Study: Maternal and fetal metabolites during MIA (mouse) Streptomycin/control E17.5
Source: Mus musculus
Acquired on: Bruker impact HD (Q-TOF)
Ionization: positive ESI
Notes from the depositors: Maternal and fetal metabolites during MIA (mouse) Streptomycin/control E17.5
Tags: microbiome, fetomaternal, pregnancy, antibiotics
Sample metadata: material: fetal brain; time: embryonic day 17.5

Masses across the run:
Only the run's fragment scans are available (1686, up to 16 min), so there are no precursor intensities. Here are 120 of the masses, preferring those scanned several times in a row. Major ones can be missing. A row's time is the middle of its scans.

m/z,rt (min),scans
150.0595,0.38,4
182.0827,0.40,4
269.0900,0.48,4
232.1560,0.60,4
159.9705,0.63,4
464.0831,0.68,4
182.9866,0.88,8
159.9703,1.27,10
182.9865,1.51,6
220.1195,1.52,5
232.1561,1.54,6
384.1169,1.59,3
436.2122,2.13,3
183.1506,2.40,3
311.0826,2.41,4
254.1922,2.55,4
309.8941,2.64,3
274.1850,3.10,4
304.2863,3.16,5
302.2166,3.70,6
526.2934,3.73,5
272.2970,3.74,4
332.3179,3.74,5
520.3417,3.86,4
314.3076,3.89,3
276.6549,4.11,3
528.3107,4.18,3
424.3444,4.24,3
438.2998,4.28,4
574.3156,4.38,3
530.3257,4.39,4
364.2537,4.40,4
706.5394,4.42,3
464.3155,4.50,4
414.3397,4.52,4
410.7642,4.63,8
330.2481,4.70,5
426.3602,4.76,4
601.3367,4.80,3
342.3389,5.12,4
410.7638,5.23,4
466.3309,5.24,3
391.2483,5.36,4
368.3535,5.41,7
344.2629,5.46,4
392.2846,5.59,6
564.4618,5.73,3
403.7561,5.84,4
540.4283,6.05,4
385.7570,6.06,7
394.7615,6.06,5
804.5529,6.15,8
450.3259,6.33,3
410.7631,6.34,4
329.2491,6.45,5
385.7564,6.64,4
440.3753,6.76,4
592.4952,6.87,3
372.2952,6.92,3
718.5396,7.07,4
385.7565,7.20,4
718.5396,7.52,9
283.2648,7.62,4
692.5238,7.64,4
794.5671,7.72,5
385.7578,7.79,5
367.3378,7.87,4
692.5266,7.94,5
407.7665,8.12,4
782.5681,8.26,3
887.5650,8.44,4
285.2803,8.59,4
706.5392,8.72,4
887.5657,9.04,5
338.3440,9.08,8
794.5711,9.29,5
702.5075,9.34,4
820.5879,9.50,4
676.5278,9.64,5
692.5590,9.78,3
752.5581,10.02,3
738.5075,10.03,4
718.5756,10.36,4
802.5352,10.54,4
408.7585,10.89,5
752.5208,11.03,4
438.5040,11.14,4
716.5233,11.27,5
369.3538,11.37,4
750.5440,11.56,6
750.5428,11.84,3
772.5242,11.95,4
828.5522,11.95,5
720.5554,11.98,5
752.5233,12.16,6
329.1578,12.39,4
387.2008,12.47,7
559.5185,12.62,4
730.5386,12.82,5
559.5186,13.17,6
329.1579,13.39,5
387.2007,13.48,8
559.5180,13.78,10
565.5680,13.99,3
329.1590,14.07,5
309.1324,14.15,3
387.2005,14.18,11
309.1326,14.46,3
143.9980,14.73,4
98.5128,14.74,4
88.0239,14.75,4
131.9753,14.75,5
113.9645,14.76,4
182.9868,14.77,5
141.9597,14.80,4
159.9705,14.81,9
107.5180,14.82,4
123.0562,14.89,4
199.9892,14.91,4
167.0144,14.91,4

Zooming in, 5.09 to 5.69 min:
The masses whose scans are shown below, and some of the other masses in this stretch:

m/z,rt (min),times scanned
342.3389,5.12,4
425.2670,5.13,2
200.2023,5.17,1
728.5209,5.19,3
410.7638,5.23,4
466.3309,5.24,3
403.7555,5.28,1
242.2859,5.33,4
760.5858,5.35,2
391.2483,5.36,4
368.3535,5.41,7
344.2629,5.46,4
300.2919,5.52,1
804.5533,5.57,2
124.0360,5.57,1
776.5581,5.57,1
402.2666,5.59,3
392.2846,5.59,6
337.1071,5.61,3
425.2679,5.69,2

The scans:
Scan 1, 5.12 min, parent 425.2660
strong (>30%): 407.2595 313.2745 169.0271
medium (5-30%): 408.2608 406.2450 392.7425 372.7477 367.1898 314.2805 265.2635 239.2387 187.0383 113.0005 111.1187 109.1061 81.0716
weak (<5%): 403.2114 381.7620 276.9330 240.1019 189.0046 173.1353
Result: Likely formula C20H41O7P ([M+H]+, ion C20H42O7P+). (p = 0.94). Likely class: Glycerophospholipids.
Annotated peaks:
407.2595 C20H40O6P+ loss of H2O
367.1898 C16H32O7P+ loss of C4H10
313.2745 C19H37O3+
239.2387 C16H31O+
187.0383 C4H12O6P+
173.1353 C13H17+
169.0271 C4H10O5P+
113.0005 CH6O4P+
111.1187 C8H15+
81.0716 C6H9+
Structure candidates for C20H41O7P [M+H]+, most likely first:
CCCCCCCCCCCCCCCC(=O)OCC(O)COP(=O)(O)OC 0.51
CCCCCCCCCCCCCCCC(=O)OC(CO)COP(=O)(O)OC (in silico) 0.04
not listed 0.45

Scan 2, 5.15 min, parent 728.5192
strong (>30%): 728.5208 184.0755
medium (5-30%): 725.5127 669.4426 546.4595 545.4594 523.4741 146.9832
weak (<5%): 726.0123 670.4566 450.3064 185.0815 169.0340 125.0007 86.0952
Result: Tentative composition C38H76NNaO8P+. (p = 0.87). Likely class: Glycerophospholipids.
Annotated peaks:
728.5208 C38H76NNaO8P+ precursor
146.9832 C2H5NaO4P+

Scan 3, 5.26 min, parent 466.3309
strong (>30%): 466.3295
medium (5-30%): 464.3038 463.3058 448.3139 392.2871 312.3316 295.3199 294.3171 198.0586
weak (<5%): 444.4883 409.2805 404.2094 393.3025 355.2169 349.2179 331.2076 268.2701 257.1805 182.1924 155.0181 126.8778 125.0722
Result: Ion formula C23H49NO6P+; adduct and structure open.

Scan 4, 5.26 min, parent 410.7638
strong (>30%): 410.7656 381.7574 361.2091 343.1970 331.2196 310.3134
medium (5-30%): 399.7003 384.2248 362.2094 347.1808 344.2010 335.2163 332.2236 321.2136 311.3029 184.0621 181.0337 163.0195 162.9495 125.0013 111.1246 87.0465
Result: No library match. No confident formula.

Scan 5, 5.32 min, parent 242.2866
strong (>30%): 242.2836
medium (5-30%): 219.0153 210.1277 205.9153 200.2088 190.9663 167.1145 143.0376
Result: Tentative composition C16H36N+. A better scan would help confirm this.

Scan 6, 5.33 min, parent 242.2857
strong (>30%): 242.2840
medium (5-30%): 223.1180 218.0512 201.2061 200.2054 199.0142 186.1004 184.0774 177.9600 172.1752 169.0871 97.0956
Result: Ion formula C16H36N+; adduct and structure open. A better scan would help confirm this.

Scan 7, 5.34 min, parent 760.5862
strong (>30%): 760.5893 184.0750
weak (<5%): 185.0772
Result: PC 34:1, C42H82NO8P, [M+H]+; phosphatidylcholine by its class-specific fragments. Sum composition; the individual chains are not resolved.
Annotated peaks:
760.5893 C42H83NO8P+ precursor
184.0750 C5H15NO4P+

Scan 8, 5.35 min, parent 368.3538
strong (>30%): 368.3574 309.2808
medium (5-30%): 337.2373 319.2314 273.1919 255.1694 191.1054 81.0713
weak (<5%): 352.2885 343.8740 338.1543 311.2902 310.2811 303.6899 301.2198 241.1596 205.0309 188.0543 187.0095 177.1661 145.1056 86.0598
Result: Tentative composition C23H46NO2+. (p = 0.54).
Annotated peaks:
368.3574 C23H46NO2+ precursor
309.2808 C20H37O2+ loss of C3H9N
86.0598 C4H8NO+
81.0713 C6H9+

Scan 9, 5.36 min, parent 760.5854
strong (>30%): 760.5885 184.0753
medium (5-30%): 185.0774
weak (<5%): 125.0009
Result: Lipid: PC 34:1 (C42H82NO8P, [M+H]+).
Annotated peaks:
760.5885 C42H83NO8P+ precursor
125.0009 C2H6O4P+

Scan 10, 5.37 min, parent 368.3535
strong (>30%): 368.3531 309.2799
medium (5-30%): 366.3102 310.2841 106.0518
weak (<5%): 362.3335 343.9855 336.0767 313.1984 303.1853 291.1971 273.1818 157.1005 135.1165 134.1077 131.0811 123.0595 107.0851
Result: Tentative composition C23H46NO2+. A better scan would help confirm this. (p = 0.79).
Annotated peaks:
368.3531 C23H46NO2+ precursor
309.2799 C20H37O2+ loss of C3H9N

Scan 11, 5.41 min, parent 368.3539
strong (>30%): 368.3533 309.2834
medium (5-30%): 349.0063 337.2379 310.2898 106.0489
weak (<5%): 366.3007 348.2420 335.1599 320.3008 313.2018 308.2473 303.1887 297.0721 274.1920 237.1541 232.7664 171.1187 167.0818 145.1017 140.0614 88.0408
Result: Tentative composition C23H46NO2+. (p = 0.56).
Annotated peaks:
368.3533 C23H46NO2+ precursor
309.2834 C20H37O2+ loss of C3H9N
145.1017 C11H13+
88.0408 C3H6NO2+

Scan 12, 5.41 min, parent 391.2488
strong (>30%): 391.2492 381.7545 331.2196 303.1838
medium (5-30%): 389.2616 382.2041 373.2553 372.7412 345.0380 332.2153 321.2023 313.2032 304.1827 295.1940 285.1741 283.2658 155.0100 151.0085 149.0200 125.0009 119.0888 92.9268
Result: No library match. No confident formula. Neutral losses: C6H6 to 313.2032.

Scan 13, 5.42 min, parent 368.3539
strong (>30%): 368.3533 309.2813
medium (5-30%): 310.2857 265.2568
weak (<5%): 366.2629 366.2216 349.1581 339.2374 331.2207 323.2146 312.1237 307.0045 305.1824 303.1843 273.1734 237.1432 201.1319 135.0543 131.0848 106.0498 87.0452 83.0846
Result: Tentative composition C23H46NO2+. (p = 0.58).
Annotated peaks:
368.3533 C23H46NO2+ precursor
309.2813 C20H37O2+ loss of C3H9N
265.2568 C18H33O+
87.0452 C4H7O2+

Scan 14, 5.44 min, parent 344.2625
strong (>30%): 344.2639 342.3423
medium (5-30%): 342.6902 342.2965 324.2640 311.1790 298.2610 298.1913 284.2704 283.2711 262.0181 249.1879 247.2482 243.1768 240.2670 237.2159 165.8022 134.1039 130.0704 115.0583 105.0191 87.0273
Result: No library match. No confident formula. Neutral losses: CH2O2 to 298.2610. Low-mass fragments fit 105.0191 C3H5O4+.

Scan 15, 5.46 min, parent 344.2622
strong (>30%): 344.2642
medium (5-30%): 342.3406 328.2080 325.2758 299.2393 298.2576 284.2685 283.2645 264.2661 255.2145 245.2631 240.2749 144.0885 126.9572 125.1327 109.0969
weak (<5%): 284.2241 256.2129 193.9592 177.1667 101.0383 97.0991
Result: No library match. No confident formula. Neutral losses: CH2O2 to 298.2576. Low-mass fragments fit 125.1327 C9H17+.

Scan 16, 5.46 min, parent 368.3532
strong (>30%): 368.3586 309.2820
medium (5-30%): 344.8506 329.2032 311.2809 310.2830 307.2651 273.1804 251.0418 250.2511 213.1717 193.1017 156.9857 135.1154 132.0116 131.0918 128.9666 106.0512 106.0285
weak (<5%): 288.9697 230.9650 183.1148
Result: Tentative composition C23H46NO2+. (p = 0.79).
Annotated peaks:
368.3586 C23H46NO2+ precursor
309.2820 C20H37O2+ loss of C3H9N

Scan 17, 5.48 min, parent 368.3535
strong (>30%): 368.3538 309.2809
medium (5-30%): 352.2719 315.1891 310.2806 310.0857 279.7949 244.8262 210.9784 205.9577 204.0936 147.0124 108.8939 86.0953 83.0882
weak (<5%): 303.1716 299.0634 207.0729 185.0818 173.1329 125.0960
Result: Tentative composition C23H46NO2+. (p = 0.75).
Annotated peaks:
368.3538 C23H46NO2+ precursor
309.2809 C20H37O2+ loss of C3H9N
173.1329 C13H17+
125.0960 C8H13O+

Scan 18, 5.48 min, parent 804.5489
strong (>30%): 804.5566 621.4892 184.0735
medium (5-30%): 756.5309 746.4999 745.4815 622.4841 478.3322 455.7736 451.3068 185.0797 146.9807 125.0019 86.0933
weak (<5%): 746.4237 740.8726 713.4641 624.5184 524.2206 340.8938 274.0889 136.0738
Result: Likely the lipid PC 38:7 (C46H78NO8P, [M+H]+). (p = 0.87).
Annotated peaks:
804.5566 C46H79NO8P+ precursor
745.4815 C43H70O8P+ loss of C3H9N
274.0889 C18H12NO2+
184.0735 C5H15NO4P+
125.0019 C2H6O4P+

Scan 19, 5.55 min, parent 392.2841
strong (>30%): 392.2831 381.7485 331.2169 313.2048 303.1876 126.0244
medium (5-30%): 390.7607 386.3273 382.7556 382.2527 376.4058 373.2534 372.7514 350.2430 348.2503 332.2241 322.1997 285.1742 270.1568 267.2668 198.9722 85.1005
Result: Tentative composition C20H42NO4S+.

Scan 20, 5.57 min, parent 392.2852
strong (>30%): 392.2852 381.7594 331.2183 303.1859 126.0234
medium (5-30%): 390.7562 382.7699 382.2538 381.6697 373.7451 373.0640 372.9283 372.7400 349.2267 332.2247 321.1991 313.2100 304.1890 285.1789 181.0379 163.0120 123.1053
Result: Tentatively Tau-C18:0, CCCCCCCCCCCCCCCCCC(=O)NCCS(=O)(=O)O or a related isomer (C20H41NO4S, [M+H]+). (p = 0.68). Likely class: Fatty Acyls. A better scan would help confirm this.
Annotated peaks:
392.2852 C20H42NO4S+ precursor
332.2247 C17H34NO3S+ loss of C3H8O
126.0234 C2H8NO3S+
Structure candidates for C20H41NO4S [M+H]+, most likely first:
Tau-C18:0, CCCCCCCCCCCCCCCCCC(=O)NCCS(=O)(=O)O 0.46
not listed 0.54

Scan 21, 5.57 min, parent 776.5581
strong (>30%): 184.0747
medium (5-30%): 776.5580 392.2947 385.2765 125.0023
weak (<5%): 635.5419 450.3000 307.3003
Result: Ion formula C45H79NO7P+; adduct and structure open. (p = 1.00). Likely class: Glycerophospholipids.
Annotated peaks:
776.5580 C45H79NO7P+ precursor
307.3003 C21H39O+
184.0747 C5H15NO4P+
125.0023 C2H6O4P+

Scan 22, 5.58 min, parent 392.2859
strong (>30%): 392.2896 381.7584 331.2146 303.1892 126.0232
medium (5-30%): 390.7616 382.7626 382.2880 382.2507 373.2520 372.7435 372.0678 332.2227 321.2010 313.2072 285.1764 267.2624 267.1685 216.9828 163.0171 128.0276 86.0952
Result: Ion formula C20H42NO4S+; adduct and structure open. A better scan would help confirm this.

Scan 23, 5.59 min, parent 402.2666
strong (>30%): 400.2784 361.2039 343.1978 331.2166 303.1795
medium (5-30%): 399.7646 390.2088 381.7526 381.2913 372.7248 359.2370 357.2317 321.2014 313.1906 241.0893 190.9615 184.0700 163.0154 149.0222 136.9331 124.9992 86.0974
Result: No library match. No confident formula. Neutral losses: C3H9N to 343.1978. Low-mass fragments fit 86.0974 C5H12N+. Possible markers: 86.0974 (leucine or isoleucine immonium).

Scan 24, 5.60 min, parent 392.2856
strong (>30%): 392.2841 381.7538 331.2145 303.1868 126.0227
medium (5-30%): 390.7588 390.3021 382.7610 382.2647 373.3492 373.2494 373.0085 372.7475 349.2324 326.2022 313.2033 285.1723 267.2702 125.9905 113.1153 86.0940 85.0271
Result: Ion formula C20H42NO4S+; adduct and structure open. A better scan would help confirm this.

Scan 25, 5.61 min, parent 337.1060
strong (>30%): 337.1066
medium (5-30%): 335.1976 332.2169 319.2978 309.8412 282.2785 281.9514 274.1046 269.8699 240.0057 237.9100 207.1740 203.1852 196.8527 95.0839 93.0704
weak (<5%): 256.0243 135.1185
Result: Tentative composition C18H18NaO5+. The call may need more than this one scan.

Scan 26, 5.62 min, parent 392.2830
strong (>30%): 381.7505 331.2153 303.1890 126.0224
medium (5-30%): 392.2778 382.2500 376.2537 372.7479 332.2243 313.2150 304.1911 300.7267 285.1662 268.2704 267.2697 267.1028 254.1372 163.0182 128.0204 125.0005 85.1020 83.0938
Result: Tentatively Tau-C18:0, CCCCCCCCCCCCCCCCCC(=O)NCCS(=O)(=O)O or a related isomer (C20H41NO4S, [M+H]+). (p = 0.60). Likely class: Fatty Acyls.
Annotated peaks:
376.2537 C19H38NO4S+ loss of CH4
267.2697 C18H35O+
126.0224 C2H8NO3S+
85.1020 C6H13+
Structure candidates for C20H41NO4S [M+H]+, most likely first:
Tau-C18:0, CCCCCCCCCCCCCCCCCC(=O)NCCS(=O)(=O)O 0.45
1-(octadecanoylamino)ethanesulfonic acid, CCCCCCCCCCCCCCCCCC(=O)NC(C)S(=O)(=O)O 0.04
not listed 0.51

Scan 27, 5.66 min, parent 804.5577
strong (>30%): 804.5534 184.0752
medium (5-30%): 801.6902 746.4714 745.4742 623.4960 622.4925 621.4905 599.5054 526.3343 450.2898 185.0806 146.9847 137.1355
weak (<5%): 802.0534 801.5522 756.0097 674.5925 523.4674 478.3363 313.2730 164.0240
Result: Likely formula C46H78NO8P ([M+H]+, ion C46H79NO8P+). (p = 0.83). Likely class: Glycerophospholipids.
Annotated peaks:
804.5534 C46H79NO8P+ precursor
599.5054 C39H67O4+
526.3343 C28H49NO6P+
184.0752 C5H15NO4P+
146.9847 C4H4O4P+

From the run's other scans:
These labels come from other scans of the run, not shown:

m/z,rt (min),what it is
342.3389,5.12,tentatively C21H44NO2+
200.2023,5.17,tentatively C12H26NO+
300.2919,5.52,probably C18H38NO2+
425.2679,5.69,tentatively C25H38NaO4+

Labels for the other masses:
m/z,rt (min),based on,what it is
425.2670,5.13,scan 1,probably C20H41O7P [M+H]+
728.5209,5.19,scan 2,tentatively C38H76NNaO8P+
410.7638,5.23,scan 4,not assigned
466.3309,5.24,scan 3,probably C23H49NO6P+
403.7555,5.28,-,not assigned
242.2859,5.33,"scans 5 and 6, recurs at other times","tentatively C16H36N+ (perhaps background, or a peak's tail)"
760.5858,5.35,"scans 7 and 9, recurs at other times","PC 34:1, C42H82NO8P [M+H]+ (perhaps background, or a peak's tail)"
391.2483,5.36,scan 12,not assigned
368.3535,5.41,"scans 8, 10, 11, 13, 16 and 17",tentatively C23H46NO2+
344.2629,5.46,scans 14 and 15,not assigned
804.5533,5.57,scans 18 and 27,"likely PC 38:7, C46H78NO8P [M+H]+"
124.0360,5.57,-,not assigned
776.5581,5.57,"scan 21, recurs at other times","C45H79NO7P+ (perhaps background, or a peak's tail)"
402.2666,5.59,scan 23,not assigned
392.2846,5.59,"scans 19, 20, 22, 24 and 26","tentatively Tau-C18:0 or an isomer, C20H41NO4S [M+H]+"
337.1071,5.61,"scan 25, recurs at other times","tentatively C18H18NaO5+ (perhaps background, or a peak's tail)"